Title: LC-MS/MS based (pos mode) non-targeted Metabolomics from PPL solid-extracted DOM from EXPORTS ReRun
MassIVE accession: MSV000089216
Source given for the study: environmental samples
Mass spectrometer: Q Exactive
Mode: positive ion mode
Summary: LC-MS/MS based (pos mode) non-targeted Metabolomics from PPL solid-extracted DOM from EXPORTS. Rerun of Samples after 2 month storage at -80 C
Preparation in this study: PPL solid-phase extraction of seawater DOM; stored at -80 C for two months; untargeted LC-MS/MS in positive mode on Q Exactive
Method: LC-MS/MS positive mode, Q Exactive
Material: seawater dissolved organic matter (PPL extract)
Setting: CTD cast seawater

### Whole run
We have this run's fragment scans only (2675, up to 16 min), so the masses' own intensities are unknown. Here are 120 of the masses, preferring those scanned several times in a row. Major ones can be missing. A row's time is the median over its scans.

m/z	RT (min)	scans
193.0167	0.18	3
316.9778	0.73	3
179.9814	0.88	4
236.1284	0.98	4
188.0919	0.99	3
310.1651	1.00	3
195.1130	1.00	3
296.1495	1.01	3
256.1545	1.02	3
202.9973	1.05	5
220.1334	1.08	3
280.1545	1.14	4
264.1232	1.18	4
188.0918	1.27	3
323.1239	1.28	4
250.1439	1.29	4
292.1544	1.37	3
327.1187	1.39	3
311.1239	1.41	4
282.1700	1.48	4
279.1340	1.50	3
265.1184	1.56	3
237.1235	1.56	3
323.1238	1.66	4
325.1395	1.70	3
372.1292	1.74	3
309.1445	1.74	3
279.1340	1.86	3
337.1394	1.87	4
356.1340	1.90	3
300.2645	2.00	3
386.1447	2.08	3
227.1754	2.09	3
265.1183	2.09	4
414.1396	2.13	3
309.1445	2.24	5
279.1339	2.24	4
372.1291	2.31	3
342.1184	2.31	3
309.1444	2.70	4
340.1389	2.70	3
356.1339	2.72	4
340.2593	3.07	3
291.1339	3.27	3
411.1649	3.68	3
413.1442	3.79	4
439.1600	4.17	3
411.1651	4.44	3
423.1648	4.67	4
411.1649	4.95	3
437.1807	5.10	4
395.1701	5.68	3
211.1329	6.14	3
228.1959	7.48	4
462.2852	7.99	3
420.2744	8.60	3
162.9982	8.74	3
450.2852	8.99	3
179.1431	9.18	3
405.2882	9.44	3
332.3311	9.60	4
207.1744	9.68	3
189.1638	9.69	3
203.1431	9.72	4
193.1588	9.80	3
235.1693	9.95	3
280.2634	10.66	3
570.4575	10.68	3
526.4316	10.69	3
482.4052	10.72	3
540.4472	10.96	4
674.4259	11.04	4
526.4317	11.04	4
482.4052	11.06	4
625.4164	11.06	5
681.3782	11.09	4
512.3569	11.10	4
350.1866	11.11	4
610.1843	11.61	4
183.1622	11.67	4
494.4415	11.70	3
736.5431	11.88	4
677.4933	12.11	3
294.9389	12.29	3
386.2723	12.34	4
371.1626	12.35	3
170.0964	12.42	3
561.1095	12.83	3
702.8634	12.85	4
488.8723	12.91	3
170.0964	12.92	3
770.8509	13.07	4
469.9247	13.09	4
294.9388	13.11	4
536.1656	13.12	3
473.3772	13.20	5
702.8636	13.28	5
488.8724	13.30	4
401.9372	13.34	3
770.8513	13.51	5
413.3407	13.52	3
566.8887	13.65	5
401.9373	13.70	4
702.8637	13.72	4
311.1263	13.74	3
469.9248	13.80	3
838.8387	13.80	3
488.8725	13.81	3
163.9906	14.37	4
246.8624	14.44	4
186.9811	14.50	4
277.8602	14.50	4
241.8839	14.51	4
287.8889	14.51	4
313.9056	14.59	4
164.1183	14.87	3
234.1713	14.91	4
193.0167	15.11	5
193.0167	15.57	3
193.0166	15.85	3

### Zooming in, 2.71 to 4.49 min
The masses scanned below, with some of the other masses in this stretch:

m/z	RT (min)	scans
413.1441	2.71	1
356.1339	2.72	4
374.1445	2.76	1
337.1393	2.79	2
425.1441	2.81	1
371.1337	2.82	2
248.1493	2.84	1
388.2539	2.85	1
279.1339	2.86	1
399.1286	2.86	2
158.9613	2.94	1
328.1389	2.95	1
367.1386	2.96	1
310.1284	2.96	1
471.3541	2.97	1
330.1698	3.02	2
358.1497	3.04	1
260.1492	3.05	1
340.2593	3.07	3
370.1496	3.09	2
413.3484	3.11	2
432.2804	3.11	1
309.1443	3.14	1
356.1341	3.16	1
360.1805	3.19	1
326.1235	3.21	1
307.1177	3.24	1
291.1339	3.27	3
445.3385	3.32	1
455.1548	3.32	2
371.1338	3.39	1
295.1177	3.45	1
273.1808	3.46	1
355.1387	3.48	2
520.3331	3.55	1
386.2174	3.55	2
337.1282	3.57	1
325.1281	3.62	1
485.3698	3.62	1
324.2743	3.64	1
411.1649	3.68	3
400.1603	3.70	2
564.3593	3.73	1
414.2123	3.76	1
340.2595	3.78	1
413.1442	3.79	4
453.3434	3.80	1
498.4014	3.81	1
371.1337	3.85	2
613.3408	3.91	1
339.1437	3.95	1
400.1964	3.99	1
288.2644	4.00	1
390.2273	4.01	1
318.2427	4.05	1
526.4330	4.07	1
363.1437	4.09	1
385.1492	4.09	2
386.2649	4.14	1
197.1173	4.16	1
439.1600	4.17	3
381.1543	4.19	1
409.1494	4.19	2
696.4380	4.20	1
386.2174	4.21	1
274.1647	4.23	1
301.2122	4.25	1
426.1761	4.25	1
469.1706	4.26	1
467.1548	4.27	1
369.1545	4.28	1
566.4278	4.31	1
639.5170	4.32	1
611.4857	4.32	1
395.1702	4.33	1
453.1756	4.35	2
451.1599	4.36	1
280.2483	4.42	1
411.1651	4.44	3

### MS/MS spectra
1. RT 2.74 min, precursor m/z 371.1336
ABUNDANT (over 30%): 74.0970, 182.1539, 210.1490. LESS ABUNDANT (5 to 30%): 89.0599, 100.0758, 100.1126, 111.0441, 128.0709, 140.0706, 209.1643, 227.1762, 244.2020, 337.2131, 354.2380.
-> Composition C17H23O9+; not identified further. This scan alone may not settle the call. Much of the strong signal is not assigned to this ion.

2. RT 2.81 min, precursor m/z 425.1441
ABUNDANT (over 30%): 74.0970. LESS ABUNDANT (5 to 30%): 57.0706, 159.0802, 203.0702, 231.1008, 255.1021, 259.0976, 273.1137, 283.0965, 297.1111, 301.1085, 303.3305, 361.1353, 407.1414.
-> Ion formula probably C20H25O10+. Another ion of the same compound would help confirm this.

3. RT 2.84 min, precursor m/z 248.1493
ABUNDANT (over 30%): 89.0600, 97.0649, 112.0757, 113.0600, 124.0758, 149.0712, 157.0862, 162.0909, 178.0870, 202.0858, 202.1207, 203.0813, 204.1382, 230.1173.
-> C11H22NO5+; most likely C11H21NO5 as [M+H]+. No structure assigned. This scan alone may not settle the call. Confidence 0.71.
Assigned peaks: 89.0600 = C4H9O2+ loss of C7H13NO3; 97.0649 = C6H9O+ loss of C5H13NO4; 112.0757 = C6H10NO+ loss of C5H12O4; 113.0600 = C6H9O2+ loss of C5H13NO3; 124.0758 = C7H10NO+; 157.0862 = C8H13O3+ loss of C3H9NO2; 162.0909 = C10H12NO+; 178.0870 = C10H12NO2+

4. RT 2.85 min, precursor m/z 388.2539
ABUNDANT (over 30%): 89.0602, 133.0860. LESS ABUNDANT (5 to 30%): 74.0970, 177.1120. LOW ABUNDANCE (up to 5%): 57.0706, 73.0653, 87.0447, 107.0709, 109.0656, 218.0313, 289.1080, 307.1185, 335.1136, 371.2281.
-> Composition C16H38NO9+; not identified further. Confidence 1.00. Class: Organooxygen compounds.
Assigned peaks: 89.0602 = C4H9O2+; 133.0860 = C6H13O3+; 177.1120 = C8H17O4+

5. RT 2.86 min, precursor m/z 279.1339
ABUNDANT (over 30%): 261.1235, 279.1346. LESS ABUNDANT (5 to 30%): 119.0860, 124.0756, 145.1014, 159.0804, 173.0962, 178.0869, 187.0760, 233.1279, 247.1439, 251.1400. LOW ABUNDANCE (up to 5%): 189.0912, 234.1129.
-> C14H19N2O4+; most likely C14H18N2O4 as [M+H]+. No structure assigned. Confidence 0.83.
Assigned peaks: 119.0860 = C9H11+ loss of C5H8N2O4; 124.0756 = C7H10NO+ loss of C7H9NO3; 145.1014 = C11H13+ loss of C3H6N2O4; 159.0804 = C11H11O+ loss of C3H8N2O3; 173.0962 = C12H13O+ loss of C2H6N2O3; 178.0869 = C10H12NO2+ loss of C4H7NO2; 187.0760 = C12H11O2+ loss of C2H8N2O2; 189.0912 = C12H13O2+ loss of C2H6N2O2; 234.1129 = C13H16NO3+ loss of CH3NO; 251.1400 = C13H19N2O3+ loss of CO; 261.1235 = C14H17N2O3+ loss of H2O; 279.1346 = precursor

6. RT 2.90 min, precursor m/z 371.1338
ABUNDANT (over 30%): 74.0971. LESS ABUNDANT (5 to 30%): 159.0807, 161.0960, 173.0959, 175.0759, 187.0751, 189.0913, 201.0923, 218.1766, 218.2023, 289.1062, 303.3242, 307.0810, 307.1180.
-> C17H23O9+; most likely C17H22O9 as [M+H]+. No structure assigned. Confidence 0.77.
Assigned peaks: 159.0807 = C11H11O+; 161.0960 = C11H13O+; 173.0959 = C12H13O+ loss of C5H10O8; 175.0759 = C11H11O2+ loss of C6H12O7; 187.0751 = C12H11O2+ loss of C5H12O7; 189.0913 = C12H13O2+ loss of C5H10O7; 201.0923 = C13H13O2+ loss of C4H10O7; 307.0810 = C15H15O7+; 307.1180 = C16H19O6+ loss of CH2O2 + H2O

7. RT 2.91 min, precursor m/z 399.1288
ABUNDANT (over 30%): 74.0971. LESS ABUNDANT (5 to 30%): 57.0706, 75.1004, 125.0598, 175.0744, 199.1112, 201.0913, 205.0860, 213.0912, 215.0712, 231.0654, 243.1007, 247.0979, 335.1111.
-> C18H23O10+; most likely C18H22O10 as [M+H]+. No structure assigned. Much of the strong signal is not assigned to this ion.

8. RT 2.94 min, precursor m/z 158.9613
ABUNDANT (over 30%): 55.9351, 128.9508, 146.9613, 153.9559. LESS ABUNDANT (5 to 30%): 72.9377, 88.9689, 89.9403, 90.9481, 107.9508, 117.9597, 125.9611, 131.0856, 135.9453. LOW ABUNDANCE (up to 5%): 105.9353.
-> Reads as salt cluster ion. Confidence 0.80.

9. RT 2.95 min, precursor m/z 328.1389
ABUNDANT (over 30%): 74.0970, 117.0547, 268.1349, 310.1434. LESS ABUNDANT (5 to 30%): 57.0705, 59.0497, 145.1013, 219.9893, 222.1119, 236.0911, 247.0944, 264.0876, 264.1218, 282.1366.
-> Ion formula probably C15H22NO7+. Confidence 0.87.
Assigned peaks: 57.0705 = C4H9+; 59.0497 = C3H7O+; 74.0970 = C4H12N+; 117.0547 = C5H9O3+; 145.1013 = C11H13+ loss of C4H9NO7; 264.0876 = C13H14NO5+

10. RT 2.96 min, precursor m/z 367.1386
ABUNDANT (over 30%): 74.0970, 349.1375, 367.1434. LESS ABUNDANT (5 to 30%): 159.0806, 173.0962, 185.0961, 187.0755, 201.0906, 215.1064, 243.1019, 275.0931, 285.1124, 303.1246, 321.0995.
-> C18H23O8+; most likely C18H22O8 as [M+H]+. No structure assigned. Confidence 0.95.
Assigned peaks: 159.0806 = C11H11O+; 173.0962 = C12H13O+ loss of C6H10O7; 185.0961 = C13H13O+ loss of C5H10O7; 187.0755 = C12H11O2+ loss of C6H12O6; 201.0906 = C13H13O2+ loss of C5H10O6; 215.1064 = C14H15O2+ loss of C4H8O6; 243.1019 = C15H15O3+ loss of C3H8O5; 285.1124 = C17H17O4+; 367.1434 = precursor

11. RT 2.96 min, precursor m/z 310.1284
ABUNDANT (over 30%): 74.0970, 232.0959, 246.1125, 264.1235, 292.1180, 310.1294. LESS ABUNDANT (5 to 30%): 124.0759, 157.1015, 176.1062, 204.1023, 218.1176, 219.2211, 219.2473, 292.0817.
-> C15H20NO6+; most likely C15H19NO6 as [M+H]+. No structure assigned. Confidence 0.80.
Assigned peaks: 74.0970 = C4H12N+; 124.0759 = C7H10NO+ loss of C8H10O5; 157.1015 = C12H13+ loss of C3H7NO6; 204.1023 = C12H14NO2+ loss of C3H6O4; 218.1176 = C13H16NO2+ loss of C2H4O4; 246.1125 = C14H16NO3+ loss of CH2O2 + H2O; 264.1235 = C14H18NO4+ loss of CH2O2; 292.1180 = C15H18NO5+ loss of H2O; 310.1294 = precursor

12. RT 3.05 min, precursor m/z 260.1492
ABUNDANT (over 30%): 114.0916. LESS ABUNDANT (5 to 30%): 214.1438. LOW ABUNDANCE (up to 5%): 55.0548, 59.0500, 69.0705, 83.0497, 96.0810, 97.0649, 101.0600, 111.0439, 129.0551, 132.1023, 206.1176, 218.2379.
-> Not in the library, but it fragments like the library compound (CCCCC(=O)NCCCCCC(=O)O) offset by +43.9898 = +CO2. Formula C12H21NO5, [M+H]+. Likely change: a carboxyl group added. Treat the relationship as a lead only.
Assigned peaks: 55.0548 = C4H7+; 69.0705 = C5H9+ loss of C7H13NO5; 96.0810 = C6H10N+ loss of C6H12O5; 97.0649 = C6H9O+ loss of C6H13NO4; 101.0600 = C5H9O2+ loss of C7H13NO3; 111.0439 = C6H7O2+ loss of C6H15NO3; 114.0916 = C6H12NO+ loss of C6H10O4; 129.0551 = C6H9O3+ loss of C6H13NO2; 132.1023 = C6H14NO2+ loss of C6H8O3

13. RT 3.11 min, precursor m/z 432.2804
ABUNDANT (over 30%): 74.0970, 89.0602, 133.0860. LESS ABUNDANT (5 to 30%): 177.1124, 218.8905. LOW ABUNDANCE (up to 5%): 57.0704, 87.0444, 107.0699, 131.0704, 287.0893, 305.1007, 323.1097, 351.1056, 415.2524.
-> Composition C18H42NO10+; not identified further. Confidence 1.00. Class: Organooxygen compounds.
Assigned peaks: 89.0602 = C4H9O2+; 133.0860 = C6H13O3+; 177.1124 = C8H17O4+

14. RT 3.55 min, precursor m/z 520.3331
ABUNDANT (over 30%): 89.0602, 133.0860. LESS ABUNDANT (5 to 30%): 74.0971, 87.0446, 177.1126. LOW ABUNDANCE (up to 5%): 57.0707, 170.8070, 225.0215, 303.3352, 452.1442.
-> [M+NH4]+ of C22H46O12: undecaethylene glycol, OCCOCCOCCOCCOCCOCCOCCOCCOCCOCCOCCO. Confidence 0.94. Class: Organooxygen compounds.
Assigned peaks: 87.0446 = C4H7O2+; 89.0602 = C4H9O2+ (piece *CCOCCO); 133.0860 = C6H13O3+ (piece *CCOCCOCCO); 177.1126 = C8H17O4+ (piece *CCOCCOCCOCCO)
Structure candidates for C22H46O12 [M+NH4]+, most likely first: undecaethylene glycol, OCCOCCOCCOCCOCCOCCOCCOCCOCCOCCOCCO (0.94); not listed (0.06)

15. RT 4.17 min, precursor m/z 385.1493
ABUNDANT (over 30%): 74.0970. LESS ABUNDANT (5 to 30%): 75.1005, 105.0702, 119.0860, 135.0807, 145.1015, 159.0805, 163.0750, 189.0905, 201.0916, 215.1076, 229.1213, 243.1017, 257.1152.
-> Ion formula probably C18H25O9+.

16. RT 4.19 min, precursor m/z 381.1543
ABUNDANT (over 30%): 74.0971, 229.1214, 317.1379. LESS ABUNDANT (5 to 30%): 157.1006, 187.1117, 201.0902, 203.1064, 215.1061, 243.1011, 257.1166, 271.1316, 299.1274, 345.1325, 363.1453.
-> C19H25O8+; most likely C19H24O8 as [M+H]+. No structure assigned. Confidence 0.94.
Assigned peaks: 157.1006 = C12H13+; 187.1117 = C13H15O+ loss of C6H10O7; 203.1064 = C13H15O2+ loss of C6H10O6; 363.1453 = C19H23O7+ loss of H2O

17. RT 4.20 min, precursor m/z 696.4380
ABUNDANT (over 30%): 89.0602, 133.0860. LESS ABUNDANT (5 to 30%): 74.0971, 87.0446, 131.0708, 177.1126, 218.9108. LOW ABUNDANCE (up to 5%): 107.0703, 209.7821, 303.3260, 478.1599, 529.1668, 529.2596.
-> [M+NH4]+ of C30H62O16, probably HO-PEG15-OH, OCCOCCOCCOCCOCCOCCOCCOCCOCCOCCOCCOCCOCCOCCOCCO. Confidence 0.87. Class: Organooxygen compounds.
Assigned peaks: 87.0446 = C4H7O2+; 89.0602 = C4H9O2+ (piece *CCOCCO); 107.0703 = C4H11O3+ (piece *OCCOCCO); 131.0708 = C6H11O3+; 133.0860 = C6H13O3+ (piece *CCOCCOCCO); 177.1126 = C8H17O4+ (piece *CCOCCOCCOCCO)
Structure candidates for C30H62O16 [M+NH4]+, most likely first: HO-PEG15-OH, OCCOCCOCCOCCOCCOCCOCCOCCOCCOCCOCCOCCOCCOCCOCCO (0.87); not listed (0.13)

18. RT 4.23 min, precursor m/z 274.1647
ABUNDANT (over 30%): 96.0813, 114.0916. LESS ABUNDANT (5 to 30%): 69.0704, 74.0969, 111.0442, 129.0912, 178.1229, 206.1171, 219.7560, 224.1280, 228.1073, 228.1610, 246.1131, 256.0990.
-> Tentatively 6-[(6-methoxy-6-oxohexyl)amino]-6-oxohexanoic acid, COC(=O)CCCCCNC(=O)CCCCC(=O)O (C13H23NO5, [M+H]+). Confidence 0.63. Class: Fatty Acyls.
Assigned peaks: 69.0704 = C5H9+; 74.0969 = C4H12N+; 96.0813 = C6H10N+ loss of C7H14O5; 111.0442 = C6H7O2+ loss of C7H17NO3; 114.0916 = C6H12NO+ loss of C7H12O4; 129.0912 = C7H13O2+ loss of C6H11NO3; 178.1229 = C11H16NO+; 206.1171 = C12H16NO2+; 224.1280 = C12H18NO3+
Structure candidates for C13H23NO5 [M+H]+, most likely first: 6-[(6-methoxy-6-oxohexyl)amino]-6-oxohexanoic acid, COC(=O)CCCCCNC(=O)CCCCC(=O)O (0.63); not listed (0.37)

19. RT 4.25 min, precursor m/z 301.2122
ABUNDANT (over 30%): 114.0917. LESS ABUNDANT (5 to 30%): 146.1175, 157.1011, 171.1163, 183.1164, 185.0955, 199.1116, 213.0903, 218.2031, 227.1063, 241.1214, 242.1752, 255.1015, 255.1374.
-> C15H29N2O4+; most likely C15H28N2O4 as [M+H]+. No structure assigned. Confidence 0.71.
Assigned peaks: 114.0917 = C6H12NO+ loss of C9H17NO3; 146.1175 = C7H16NO2+ loss of C8H13NO2; 157.1011 = C12H13+; 171.1163 = C13H15+; 183.1164 = C14H15+; 242.1752 = C13H24NO3+ loss of C2H5NO

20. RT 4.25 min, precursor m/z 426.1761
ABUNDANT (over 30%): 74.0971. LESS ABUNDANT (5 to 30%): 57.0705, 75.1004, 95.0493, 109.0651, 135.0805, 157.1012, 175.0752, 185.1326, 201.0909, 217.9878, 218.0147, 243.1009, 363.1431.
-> Composition C20H28NO9+; not identified further. Another ion of the same compound would help confirm this. Confidence 0.96.
Assigned peaks: 57.0705 = C4H9+; 74.0971 = C4H12N+; 95.0493 = C6H7O+; 109.0651 = C7H9O+; 135.0805 = C9H11O+; 157.1012 = C12H13+; 175.0752 = C11H11O2+; 185.1326 = C14H17+; 201.0909 = C13H13O2+

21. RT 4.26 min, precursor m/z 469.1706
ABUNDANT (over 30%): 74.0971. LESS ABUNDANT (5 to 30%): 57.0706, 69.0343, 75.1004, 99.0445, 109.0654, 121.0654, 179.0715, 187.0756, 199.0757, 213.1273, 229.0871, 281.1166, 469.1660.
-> Fragments with one fitting formula: 121.0654 C8H9O+, 109.0654 C7H9O+, 99.0445 C5H7O2+.

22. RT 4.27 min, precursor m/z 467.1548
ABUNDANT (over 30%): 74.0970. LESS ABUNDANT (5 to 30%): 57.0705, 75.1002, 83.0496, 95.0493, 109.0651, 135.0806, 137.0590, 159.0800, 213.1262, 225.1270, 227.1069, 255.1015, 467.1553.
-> Fragments with one fitting formula: 135.0806 C9H11O+, 109.0651 C7H9O+, 95.0493 C6H7O+, 83.0496 C5H7O+, 74.0970 C4H12N+.

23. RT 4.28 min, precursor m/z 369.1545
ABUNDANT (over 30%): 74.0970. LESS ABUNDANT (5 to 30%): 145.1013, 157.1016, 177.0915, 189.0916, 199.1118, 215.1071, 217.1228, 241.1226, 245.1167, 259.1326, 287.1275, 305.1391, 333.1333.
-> C18H25O8+; most likely C18H24O8 as [M+H]+. No structure assigned. Confidence 0.85.
Assigned peaks: 145.1013 = C11H13+; 157.1016 = C12H13+; 177.0915 = C11H13O2+ loss of C7H12O6; 189.0916 = C12H13O2+ loss of C6H12O6; 199.1118 = C14H15O+ loss of C4H10O7; 215.1071 = C14H15O2+ loss of C4H10O6; 217.1228 = C14H17O2+ loss of C4H8O6; 241.1226 = C16H17O2+; 259.1326 = C16H19O3+ loss of C2H6O5; 287.1275 = C17H19O4+; 305.1391 = C17H21O5+ loss of CH2O2 + H2O; 333.1333 = C18H21O6+ loss of 2 H2O

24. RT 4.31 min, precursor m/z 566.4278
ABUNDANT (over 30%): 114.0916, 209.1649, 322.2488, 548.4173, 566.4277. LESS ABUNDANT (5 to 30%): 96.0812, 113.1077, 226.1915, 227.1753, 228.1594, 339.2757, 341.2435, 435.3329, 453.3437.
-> Tentatively O=C1CCCCCNC(=O)CCCCCNC(=O)CCCCCNC(=O)CCCCCNC(=O)CCCCCN1 (C30H55N5O5, [M+H]+). Confidence 0.58.
Assigned peaks: 96.0812 = C6H10N+; 113.1077 = C6H13N2+; 114.0916 = C6H12NO+; 209.1649 = C12H21N2O+; 226.1915 = C12H24N3O+; 227.1753 = C12H23N2O2+; 228.1594 = C12H22NO3+; 322.2488 = C18H32N3O2+; 339.2757 = C18H35N4O2+; 341.2435 = C18H33N2O4+; 435.3329 = C24H43N4O3+ loss of C6H13NO2; 453.3437 = C24H45N4O4+ loss of C6H11NO; 548.4173 = C30H54N5O4+ loss of H2O; 566.4277 = precursor
Structure candidates for C30H55N5O5 [M+H]+, most likely first: O=C1CCCCCNC(=O)CCCCCNC(=O)CCCCCNC(=O)CCCCCNC(=O)CCCCCN1 (0.58); not listed (0.42)

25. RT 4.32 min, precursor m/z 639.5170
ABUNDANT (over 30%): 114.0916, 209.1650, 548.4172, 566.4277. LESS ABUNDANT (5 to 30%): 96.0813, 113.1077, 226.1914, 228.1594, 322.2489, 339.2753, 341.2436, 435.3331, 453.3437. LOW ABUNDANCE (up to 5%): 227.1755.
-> Fragments with one fitting formula: 114.0916 C6H12NO+, 113.1077 C6H13N2+, 96.0813 C6H10N+.

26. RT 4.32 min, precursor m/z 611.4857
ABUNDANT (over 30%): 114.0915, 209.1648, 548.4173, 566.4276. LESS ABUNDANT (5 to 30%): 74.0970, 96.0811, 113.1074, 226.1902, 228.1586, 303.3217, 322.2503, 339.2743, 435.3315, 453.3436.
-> Fragments with one fitting formula: 114.0915 C6H12NO+, 113.1074 C6H13N2+, 96.0811 C6H10N+, 74.0970 C4H12N+.

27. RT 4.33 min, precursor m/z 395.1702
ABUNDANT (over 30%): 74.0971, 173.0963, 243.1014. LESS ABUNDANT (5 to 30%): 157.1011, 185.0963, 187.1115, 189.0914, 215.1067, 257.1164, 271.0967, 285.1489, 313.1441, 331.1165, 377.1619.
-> C20H27O8+; most likely C20H26O8 as [M+H]+. No structure assigned. Confidence 0.95.
Assigned peaks: 157.1011 = C12H13+; 173.0963 = C12H13O+; 185.0963 = C13H13O+; 187.1115 = C13H15O+; 189.0914 = C12H13O2+; 215.1067 = C14H15O2+ loss of C6H12O6; 243.1014 = C15H15O3+ loss of C5H12O5; 285.1489 = C18H21O3+ loss of C2H6O5; 313.1441 = C19H21O4+
Structure candidates for C20H26O8 [M+H]+, most likely first: Glaucarubolone, CC1=CC(=O)C(O)C2(C)C1CC1OC(=O)C(O)C3C(C)C(O)C4(O)OCC13C42 (0.10); not listed (0.90)

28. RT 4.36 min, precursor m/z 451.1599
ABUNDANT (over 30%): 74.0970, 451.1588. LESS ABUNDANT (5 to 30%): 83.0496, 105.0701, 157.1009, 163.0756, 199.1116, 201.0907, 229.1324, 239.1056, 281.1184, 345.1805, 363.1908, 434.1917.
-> Ion formula probably C22H27O10+.

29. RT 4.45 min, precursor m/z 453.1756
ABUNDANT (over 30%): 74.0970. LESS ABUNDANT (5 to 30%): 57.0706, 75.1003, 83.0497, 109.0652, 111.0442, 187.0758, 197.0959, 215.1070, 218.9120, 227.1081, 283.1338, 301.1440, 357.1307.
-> Ion formula probably C22H29O10+. This scan alone may not settle the call. Much of the strong signal is not assigned to this ion.

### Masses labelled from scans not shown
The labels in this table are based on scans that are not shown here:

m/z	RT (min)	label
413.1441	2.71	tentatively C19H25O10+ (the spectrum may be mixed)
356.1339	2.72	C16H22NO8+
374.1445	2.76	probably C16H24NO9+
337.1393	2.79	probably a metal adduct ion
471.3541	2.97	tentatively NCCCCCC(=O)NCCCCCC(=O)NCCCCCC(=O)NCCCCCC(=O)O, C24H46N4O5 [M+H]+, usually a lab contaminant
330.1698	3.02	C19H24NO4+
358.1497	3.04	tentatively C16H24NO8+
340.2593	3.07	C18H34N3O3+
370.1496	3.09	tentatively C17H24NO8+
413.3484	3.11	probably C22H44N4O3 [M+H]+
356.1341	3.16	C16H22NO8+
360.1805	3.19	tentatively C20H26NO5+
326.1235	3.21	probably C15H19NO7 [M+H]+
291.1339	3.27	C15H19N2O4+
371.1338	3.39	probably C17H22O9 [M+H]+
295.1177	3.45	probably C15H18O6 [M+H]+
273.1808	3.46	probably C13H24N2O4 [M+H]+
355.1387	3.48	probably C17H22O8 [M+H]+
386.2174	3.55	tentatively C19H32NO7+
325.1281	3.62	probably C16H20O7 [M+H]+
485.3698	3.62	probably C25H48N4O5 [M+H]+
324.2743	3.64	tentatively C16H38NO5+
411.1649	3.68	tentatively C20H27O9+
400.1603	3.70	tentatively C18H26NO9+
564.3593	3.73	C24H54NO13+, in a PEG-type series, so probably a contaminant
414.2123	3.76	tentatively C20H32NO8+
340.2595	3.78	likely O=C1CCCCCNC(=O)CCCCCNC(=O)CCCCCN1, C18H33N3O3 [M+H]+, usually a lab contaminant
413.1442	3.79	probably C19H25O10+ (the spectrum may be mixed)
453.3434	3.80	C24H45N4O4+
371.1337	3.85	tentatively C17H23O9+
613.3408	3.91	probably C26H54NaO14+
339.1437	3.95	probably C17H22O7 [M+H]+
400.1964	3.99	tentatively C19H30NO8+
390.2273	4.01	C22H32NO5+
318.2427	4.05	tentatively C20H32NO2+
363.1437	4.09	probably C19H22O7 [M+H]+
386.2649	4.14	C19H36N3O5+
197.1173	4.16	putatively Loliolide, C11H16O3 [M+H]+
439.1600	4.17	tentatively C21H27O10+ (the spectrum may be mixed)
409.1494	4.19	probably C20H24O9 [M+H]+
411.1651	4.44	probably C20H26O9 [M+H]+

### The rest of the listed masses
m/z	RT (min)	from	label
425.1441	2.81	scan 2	tentatively C20H25O10+
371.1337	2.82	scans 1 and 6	probably C17H22O9 [M+H]+
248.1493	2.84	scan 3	probably C11H21NO5 [M+H]+
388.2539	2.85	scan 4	C16H38NO9+
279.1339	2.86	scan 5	probably C14H18N2O4 [M+H]+
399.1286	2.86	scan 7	probably C18H22O10 [M+H]+ (the spectrum may be mixed)
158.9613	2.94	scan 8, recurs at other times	probably a salt cluster ion (perhaps background, or a peak's tail)
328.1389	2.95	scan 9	tentatively C15H22NO7+
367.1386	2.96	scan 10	probably C18H22O8 [M+H]+
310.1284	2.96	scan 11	probably C15H19NO6 [M+H]+
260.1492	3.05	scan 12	probably C12H21NO5 [M+H]+
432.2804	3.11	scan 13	C18H42NO10+
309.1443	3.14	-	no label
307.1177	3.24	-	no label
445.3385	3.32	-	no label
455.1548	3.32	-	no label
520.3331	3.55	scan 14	undecaethylene glycol, C22H46O12 [M+NH4]+, usually a lab contaminant
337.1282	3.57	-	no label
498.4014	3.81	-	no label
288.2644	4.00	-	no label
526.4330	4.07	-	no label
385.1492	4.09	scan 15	tentatively C18H25O9+
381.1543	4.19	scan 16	probably C19H24O8 [M+H]+
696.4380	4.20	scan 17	likely HO-PEG15-OH, C30H62O16 [M+NH4]+, usually a lab contaminant
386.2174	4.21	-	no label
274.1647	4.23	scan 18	tentatively 6-[(6-methoxy-6-oxohexyl)amino]-6-oxohexanoic acid, C13H23NO5 [M+H]+, usually a lab contaminant
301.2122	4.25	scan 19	probably C15H28N2O4 [M+H]+
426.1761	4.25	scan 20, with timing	probably [M+NH4]+ of the molecule that gives 409.1494 (C20H24O9)
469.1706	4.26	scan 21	no label
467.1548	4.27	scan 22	no label
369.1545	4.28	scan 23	probably C18H24O8 [M+H]+
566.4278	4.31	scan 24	tentatively O=C1CCCCCNC(=O)CCCCCNC(=O)CCCCCNC(=O)CCCCCNC(=O)CCCCCN1, C30H55N5O5 [M+H]+, usually a lab contaminant
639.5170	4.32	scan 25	no label
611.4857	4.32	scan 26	no label
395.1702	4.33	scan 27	probably C20H26O8 [M+H]+
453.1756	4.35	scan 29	tentatively C22H29O10+ (the spectrum may be mixed)
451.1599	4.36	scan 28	tentatively C22H27O10+
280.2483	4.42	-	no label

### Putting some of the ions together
- At 4.19 min, 2 masses probably come from one molecule, C20H24O9: 409.1494 [M+H]+ and 426.1761 [M+NH4]+.